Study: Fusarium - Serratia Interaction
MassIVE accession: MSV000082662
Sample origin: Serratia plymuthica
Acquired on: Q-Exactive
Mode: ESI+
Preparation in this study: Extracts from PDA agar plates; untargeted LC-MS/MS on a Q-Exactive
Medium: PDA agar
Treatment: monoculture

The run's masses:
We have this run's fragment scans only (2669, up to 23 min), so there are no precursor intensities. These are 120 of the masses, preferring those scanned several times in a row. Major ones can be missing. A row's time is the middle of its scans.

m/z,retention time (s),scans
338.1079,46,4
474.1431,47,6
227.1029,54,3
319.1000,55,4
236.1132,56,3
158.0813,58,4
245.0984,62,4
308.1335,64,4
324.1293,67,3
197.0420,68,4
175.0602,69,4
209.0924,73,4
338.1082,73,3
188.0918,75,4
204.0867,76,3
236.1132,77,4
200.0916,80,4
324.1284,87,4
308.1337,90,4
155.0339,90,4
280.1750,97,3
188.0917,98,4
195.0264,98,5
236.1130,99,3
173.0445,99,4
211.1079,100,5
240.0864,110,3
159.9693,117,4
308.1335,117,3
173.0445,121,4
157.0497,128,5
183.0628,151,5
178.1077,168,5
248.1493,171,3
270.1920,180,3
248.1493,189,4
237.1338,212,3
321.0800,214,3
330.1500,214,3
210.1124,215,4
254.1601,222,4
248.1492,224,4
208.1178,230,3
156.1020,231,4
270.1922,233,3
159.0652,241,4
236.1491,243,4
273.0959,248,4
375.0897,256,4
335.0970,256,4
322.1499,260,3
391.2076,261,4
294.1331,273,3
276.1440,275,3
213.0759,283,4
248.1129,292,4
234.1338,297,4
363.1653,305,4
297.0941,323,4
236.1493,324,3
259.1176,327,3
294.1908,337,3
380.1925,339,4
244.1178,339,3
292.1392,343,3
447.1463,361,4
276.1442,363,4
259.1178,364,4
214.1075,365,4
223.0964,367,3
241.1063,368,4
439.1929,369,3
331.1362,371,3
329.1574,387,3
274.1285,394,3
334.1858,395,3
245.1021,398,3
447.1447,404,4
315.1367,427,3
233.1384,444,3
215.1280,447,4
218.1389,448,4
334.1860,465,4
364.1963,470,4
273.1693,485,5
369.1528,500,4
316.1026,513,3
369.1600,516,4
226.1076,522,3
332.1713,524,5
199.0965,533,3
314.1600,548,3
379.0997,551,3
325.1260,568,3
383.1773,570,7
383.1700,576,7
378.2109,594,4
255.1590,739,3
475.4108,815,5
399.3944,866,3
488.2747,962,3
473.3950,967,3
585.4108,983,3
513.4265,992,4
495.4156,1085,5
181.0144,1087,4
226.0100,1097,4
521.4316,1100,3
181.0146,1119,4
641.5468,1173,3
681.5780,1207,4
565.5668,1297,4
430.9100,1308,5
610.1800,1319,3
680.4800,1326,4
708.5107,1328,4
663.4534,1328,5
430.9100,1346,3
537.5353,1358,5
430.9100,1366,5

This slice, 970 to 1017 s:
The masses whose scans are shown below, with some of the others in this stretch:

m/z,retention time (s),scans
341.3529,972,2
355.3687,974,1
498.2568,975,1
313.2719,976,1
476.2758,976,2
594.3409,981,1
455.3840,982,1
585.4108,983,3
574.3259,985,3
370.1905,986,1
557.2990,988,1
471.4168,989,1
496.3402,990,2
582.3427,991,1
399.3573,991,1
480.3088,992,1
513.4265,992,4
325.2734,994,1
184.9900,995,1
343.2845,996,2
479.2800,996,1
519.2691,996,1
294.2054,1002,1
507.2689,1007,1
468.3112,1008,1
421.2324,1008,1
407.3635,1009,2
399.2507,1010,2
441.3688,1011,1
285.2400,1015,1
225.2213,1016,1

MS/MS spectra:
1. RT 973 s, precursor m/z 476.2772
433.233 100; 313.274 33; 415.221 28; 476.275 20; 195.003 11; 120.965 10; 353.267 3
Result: LPE 16:0, C21H44NO7P, [M+Na]+ (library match).
Peak assignments: m/z 195.003 C3H9NaO6P+; m/z 313.274 C19H37O3+; m/z 353.267 C19H38NaO4+; m/z 415.221 C19H37NaO6P+; m/z 433.233 C19H39NaO7P+; m/z 476.275 precursor

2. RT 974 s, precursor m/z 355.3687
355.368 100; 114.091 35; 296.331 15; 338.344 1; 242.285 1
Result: [M+H]+ of C22H46N2O; probably CCCCCCCCCCCCCCCCNCCCCNC(C)=O or a near isomer.
Peak assignments: m/z 114.091 C6H12NO+; m/z 296.331 C20H42N+; m/z 355.368 precursor

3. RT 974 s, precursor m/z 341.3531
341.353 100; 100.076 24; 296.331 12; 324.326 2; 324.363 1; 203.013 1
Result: Ion formula C21H45N2O+; adduct and structure open.
Peak assignments: m/z 100.076 C5H10NO+; m/z 296.331 C20H42N+; m/z 324.326 C21H42NO+; m/z 341.353 precursor

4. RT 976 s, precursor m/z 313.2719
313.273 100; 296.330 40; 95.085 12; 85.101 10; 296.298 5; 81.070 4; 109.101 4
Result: Tentative composition C19H37O3+.

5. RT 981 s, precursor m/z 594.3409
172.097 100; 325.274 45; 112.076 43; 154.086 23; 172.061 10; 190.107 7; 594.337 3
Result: Tentative composition C28H53NO10P+. A better scan would help confirm this.
Chance of each structure for C28H52NO10P [M+H]+: CCCCCCCC=CCCCCCCCC(=O)OCC(O)COP(=O)(O)OCC(NC(=O)CCCC)C(=O)O: 26%; not listed: 74%
Peak assignments: m/z 112.076 C6H10NO+; m/z 154.086 C8H12NO2+; m/z 172.061 C7H10NO4+; m/z 172.097 C8H14NO3+; m/z 190.107 C8H16NO4+; m/z 325.274 C20H37O3+; m/z 594.337 precursor

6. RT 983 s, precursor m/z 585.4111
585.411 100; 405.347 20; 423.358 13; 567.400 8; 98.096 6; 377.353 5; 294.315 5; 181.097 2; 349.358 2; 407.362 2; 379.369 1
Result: Neutral losses: H2O to 567.400, C6H10O5 to 423.358, C6H12O6 to 405.347. Ranked ion formulas (unconfirmed): C31H57N2O8+ 0.86. If right, neutral C31H56N2O8, [M+H]+. Under C31H57N2O8+: assigned product ions: 567.400 C31H55N2O7+, 423.358 C25H47N2O3+, 407.362 C25H47N2O2+, 405.347 C25H45N2O2+, 379.369 C24H47N2O+, 377.353 C24H45N2O+, 349.358 C23H45N2+, 294.315 C20H40N+, 181.097 C9H13N2O2+, 98.096 C6H12N+.

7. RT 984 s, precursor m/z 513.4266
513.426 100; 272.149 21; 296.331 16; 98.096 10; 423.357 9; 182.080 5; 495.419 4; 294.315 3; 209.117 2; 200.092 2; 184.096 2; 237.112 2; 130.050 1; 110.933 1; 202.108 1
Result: Ion C29H57N2O5+, likely [M+H]+ of C29H56N2O5; structure open.
Peak assignments: m/z 98.096 C6H12N+; m/z 130.050 C5H8NO3+; m/z 182.080 C9H12NO3+; m/z 184.096 C9H14NO3+; m/z 200.092 C9H14NO4+; m/z 202.108 C9H16NO4+; m/z 209.117 C12H17O3+; m/z 237.112 C13H17O4+; m/z 272.149 C13H22NO5+; m/z 294.315 C20H40N+; m/z 296.331 C20H42N+; m/z 423.357 C25H47N2O3+; m/z 513.426 precursor

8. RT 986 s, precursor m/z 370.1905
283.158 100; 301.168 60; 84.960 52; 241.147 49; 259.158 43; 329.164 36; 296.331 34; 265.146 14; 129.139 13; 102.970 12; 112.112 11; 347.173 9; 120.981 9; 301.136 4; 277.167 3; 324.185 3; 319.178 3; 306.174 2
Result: Neutral losses: C5H7NO3 to 241.147. By mass alone: 129.139 C7H17N2+, 112.112 C7H14N+.

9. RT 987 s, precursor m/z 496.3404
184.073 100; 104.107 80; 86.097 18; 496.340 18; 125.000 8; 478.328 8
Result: [M+H]+ of LPC 16:0, C24H50NO7P (rule-based lipid annotation).
Peak assignments: m/z 86.097 C5H12N+; m/z 104.107 C5H14NO+; m/z 125.000 C2H6O4P+; m/z 184.073 C5H15NO4P+; m/z 478.328 C24H49NO6P+; m/z 496.340 precursor

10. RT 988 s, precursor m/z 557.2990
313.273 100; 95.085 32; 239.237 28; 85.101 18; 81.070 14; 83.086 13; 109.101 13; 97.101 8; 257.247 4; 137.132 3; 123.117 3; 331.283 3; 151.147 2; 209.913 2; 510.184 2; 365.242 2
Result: A weak lead: SQMG 16:0, C25H48O11S, [M+H]+.
Peak assignments: m/z 81.070 C6H9+; m/z 83.086 C6H11+; m/z 85.101 C6H13+; m/z 95.085 C7H11+; m/z 97.101 C7H13+; m/z 109.101 C8H13+; m/z 239.237 C16H31O+; m/z 257.247 C16H33O2+; m/z 313.273 C19H37O3+

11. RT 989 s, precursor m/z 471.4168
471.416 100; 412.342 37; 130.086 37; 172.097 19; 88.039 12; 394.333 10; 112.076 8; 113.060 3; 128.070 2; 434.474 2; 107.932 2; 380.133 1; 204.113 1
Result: Neutral losses: C3H9N to 412.342. Ranked ion formulas (unconfirmed): C27H55N2O4+ 0.55. If right, neutral C27H54N2O4, [M+H]+. Under C27H55N2O4+: peaks explained: 412.342 C24H46NO4+, 394.333 C24H44NO3+, 172.097 C8H14NO3+, 130.086 C6H12NO2+, 128.070 C6H10NO2+, 113.060 C6H9O2+, 112.076 C6H10NO+, 88.039 C3H6NO2+.

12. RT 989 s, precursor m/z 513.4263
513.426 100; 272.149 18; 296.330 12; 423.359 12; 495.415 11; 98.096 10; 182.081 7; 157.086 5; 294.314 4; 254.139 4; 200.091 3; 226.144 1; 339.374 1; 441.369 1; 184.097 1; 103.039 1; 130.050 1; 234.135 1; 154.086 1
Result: Ion C29H57N2O5+, likely [M+H]+ of C29H56N2O5; structure open.
Peak assignments: m/z 98.096 C6H12N+; m/z 103.039 C4H7O3+; m/z 130.050 C5H8NO3+; m/z 157.086 C8H13O3+; m/z 182.081 C9H12NO3+; m/z 184.097 C9H14NO3+; m/z 200.091 C9H14NO4+; m/z 226.144 C12H20NO3+; m/z 254.139 C13H20NO4+; m/z 272.149 C13H22NO5+; m/z 296.330 C20H42N+; m/z 339.374 C22H47N2+; m/z 423.359 C25H47N2O3+; m/z 441.369 C25H49N2O4+; m/z 495.415 C29H55N2O4+; m/z 513.426 precursor

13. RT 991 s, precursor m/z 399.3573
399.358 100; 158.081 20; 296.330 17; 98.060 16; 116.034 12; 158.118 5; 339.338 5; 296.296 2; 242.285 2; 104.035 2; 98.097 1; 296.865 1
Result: Tentative composition C23H47N2O3+.
Peak assignments: m/z 98.060 C5H8NO+; m/z 98.097 C6H12N+; m/z 104.035 C3H6NO3+; m/z 116.034 C4H6NO3+; m/z 158.081 C7H12NO3+; m/z 158.118 C8H16NO2+; m/z 242.285 C16H36N+; m/z 296.296 C19H38NO+; m/z 296.330 C20H42N+; m/z 339.338 C21H43N2O+; m/z 399.358 precursor

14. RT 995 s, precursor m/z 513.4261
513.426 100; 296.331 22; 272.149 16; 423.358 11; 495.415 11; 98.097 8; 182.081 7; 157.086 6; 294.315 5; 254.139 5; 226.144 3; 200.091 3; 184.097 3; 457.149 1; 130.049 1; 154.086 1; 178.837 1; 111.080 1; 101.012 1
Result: Ion C29H57N2O5+, likely [M+H]+ of C29H56N2O5; structure open.
Peak assignments: m/z 98.097 C6H12N+; m/z 157.086 C8H13O3+; m/z 182.081 C9H12NO3+; m/z 184.097 C9H14NO3+; m/z 200.091 C9H14NO4+; m/z 226.144 C12H20NO3+; m/z 254.139 C13H20NO4+; m/z 272.149 C13H22NO5+; m/z 294.315 C20H40N+; m/z 296.331 C20H42N+; m/z 423.358 C25H47N2O3+; m/z 495.415 C29H55N2O4+; m/z 513.426 precursor

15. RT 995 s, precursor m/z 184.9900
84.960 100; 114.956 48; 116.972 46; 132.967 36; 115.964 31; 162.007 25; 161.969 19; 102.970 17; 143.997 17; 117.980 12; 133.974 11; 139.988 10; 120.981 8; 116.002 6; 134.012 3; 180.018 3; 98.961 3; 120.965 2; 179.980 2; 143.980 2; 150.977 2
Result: Likely inorganic or metal-containing ion.

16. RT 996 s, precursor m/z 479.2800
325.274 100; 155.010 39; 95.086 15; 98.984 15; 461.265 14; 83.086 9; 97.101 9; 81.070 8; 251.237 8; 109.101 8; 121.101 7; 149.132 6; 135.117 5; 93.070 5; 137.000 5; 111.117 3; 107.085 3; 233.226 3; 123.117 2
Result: Tentative composition C23H44O8P+. Class: Glycerophospholipids.
Peak assignments: m/z 81.070 C6H9+; m/z 83.086 C6H11+; m/z 93.070 C7H9+; m/z 95.086 C7H11+; m/z 97.101 C7H13+; m/z 98.984 H4O4P+; m/z 109.101 C8H13+; m/z 121.101 C9H13+; m/z 135.117 C10H15+; m/z 137.000 C3H6O4P+; m/z 149.132 C11H17+; m/z 155.010 C3H8O5P+; m/z 251.237 C17H31O+; m/z 325.274 C20H37O3+; m/z 461.265 C23H42O7P+

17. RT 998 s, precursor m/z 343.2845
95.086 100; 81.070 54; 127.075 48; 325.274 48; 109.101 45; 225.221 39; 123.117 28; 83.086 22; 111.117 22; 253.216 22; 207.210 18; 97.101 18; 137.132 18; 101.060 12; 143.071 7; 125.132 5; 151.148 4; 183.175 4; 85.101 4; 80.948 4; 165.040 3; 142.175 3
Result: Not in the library, but it fragments like MG 15:0 offset by +26.0157 = +C2H2. So [M+H]+ of C20H38O4. The scaffold is a hypothesis.
Peak assignments: m/z 81.070 C6H9+; m/z 83.086 C6H11+; m/z 85.101 C6H13+; m/z 95.086 C7H11+; m/z 97.101 C7H13+; m/z 101.060 C5H9O2+; m/z 109.101 C8H13+; m/z 111.117 C8H15+; m/z 123.117 C9H15+; m/z 125.132 C9H17+; m/z 137.132 C10H17+; m/z 151.148 C11H19+; m/z 183.175 C12H23O+; m/z 207.210 C15H27+; m/z 225.221 C15H29O+; m/z 325.274 C20H37O3+

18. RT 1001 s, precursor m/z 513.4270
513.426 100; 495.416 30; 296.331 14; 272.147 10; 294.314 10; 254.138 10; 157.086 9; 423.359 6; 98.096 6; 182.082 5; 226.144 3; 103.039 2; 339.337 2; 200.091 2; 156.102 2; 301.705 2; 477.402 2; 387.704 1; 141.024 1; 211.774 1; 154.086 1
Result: Ion C29H57N2O5+, likely [M+H]+ of C29H56N2O5; structure open.
Peak assignments: m/z 98.096 C6H12N+; m/z 103.039 C4H7O3+; m/z 154.086 C8H12NO2+; m/z 156.102 C8H14NO2+; m/z 157.086 C8H13O3+; m/z 182.082 C9H12NO3+; m/z 200.091 C9H14NO4+; m/z 226.144 C12H20NO3+; m/z 254.138 C13H20NO4+; m/z 294.314 C20H40N+; m/z 296.331 C20H42N+; m/z 339.337 C21H43N2O+; m/z 423.359 C25H47N2O3+; m/z 495.416 C29H55N2O4+; m/z 513.426 precursor

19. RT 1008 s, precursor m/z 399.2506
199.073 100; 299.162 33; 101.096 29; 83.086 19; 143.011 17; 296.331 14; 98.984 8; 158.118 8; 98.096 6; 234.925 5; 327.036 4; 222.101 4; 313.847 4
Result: Formula C18H39O7P, ion [M+H]+. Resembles Tri(butoxyethyl)phosphate (O(CCCC)CCOP(=O)(OCCOCCCC)OCCOCCCC) but not peak for peak; possibly an isomer.
Peak assignments: m/z 83.086 C6H11+; m/z 98.984 H4O4P+; m/z 101.096 C6H13O+; m/z 143.011 C2H8O5P+; m/z 199.073 C6H16O5P+; m/z 299.162 C12H28O6P+

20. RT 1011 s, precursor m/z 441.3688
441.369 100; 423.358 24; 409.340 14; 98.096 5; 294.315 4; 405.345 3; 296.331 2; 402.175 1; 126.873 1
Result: Tentative composition C25H49N2O4+.
Peak assignments: m/z 98.096 C6H12N+; m/z 294.315 C20H40N+; m/z 296.331 C20H42N+; m/z 423.358 C25H47N2O3+; m/z 441.369 precursor

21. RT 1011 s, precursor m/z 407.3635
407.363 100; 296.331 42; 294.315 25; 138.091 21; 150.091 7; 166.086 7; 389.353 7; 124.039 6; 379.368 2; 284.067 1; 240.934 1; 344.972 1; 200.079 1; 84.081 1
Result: Ion C25H47N2O2+, likely [M+H]+ of C25H46N2O2; structure open.
Chance of each structure for C25H46N2O2 [M+H]+: CCCCCCCCCCCCCCCCNCCCCNc1c(C)c(=O)c1=O (in silico): 13%; not listed: 87%
Peak assignments: m/z 124.039 C6H6NO2+; m/z 138.091 C8H12NO+; m/z 150.091 C9H12NO+; m/z 166.086 C9H12NO2+; m/z 294.315 C20H40N+; m/z 296.331 C20H42N+; m/z 379.368 C24H47N2O+; m/z 389.353 C25H45N2O+; m/z 407.363 precursor

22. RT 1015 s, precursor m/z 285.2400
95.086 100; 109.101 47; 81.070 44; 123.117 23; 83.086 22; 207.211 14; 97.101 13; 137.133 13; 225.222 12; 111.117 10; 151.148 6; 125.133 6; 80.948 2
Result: By mass alone: 83.086 C6H11+, 81.070 C6H9+.

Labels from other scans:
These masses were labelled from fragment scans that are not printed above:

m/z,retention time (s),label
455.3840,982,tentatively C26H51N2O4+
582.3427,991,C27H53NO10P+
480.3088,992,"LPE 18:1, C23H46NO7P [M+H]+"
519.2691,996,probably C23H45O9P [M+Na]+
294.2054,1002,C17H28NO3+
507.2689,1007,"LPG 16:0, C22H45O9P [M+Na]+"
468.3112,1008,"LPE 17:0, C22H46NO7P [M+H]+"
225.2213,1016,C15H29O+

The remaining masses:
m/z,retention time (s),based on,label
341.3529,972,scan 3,C21H45N2O+
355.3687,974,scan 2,"likely CCCCCCCCCCCCCCCCNCCCCNC(C)=O or an isomer, C22H46N2O [M+H]+, usually a lab contaminant"
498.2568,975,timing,probably [M+2Na-H]+ of the molecule that gives 476.2758 (putatively LPE 16:0)
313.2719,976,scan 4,tentatively C19H37O3+
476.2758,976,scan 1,"putatively LPE 16:0, C21H44NO7P [M+Na]+"
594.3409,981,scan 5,tentatively C28H53NO10P+
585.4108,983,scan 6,no label
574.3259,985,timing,probably [M+NH4]+ of the molecule that gives 557.2990 (tentatively SQMG 16:0)
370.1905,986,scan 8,no label
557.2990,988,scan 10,"tentatively SQMG 16:0, C25H48O11S [M+H]+"
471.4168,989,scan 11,no label
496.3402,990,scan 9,"LPC 16:0, C24H50NO7P [M+H]+"
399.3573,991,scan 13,tentatively C23H47N2O3+
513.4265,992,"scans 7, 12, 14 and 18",probably C29H56N2O5 [M+H]+
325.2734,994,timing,probably [M+H-H2O]+ of the molecule that gives 343.2845 (C20H38O4)
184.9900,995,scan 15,probably an inorganic or metal-containing ion
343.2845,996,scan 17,probably C20H38O4 [M+H]+
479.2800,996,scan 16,tentatively C23H44O8P+
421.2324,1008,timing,"probably [M+Na]+ of the molecule that gives 399.2507 (tentatively Tri(butoxyethyl)phosphate or an isomer), usually a lab contaminant"
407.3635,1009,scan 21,probably C25H46N2O2 [M+H]+
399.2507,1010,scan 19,"tentatively Tri(butoxyethyl)phosphate or an isomer, C18H39O7P [M+H]+, usually a lab contaminant"
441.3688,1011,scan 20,tentatively C25H49N2O4+
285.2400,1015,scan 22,no label

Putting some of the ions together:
- At 976 s, 2 masses probably come from one molecule, putatively LPE 16:0 (C21H44NO7P): 476.2758 [M+Na]+ and 498.2568 [M+2Na-H]+.
- At 988 s, 2 masses probably come from one molecule, tentatively SQMG 16:0 (C25H48O11S): 557.2990 [M+H]+ and 574.3259 [M+NH4]+.
- At 996 s, 2 masses probably come from one molecule, C20H38O4: 343.2845 [M+H]+ and 325.2734 [M+H-H2O]+.
- At 1010 s, 2 masses probably come from one molecule, tentatively Tri(butoxyethyl)phosphate or an isomer (C18H39O7P), usually a lab contaminant: 399.2507 [M+H]+ and 421.2324 [M+Na]+.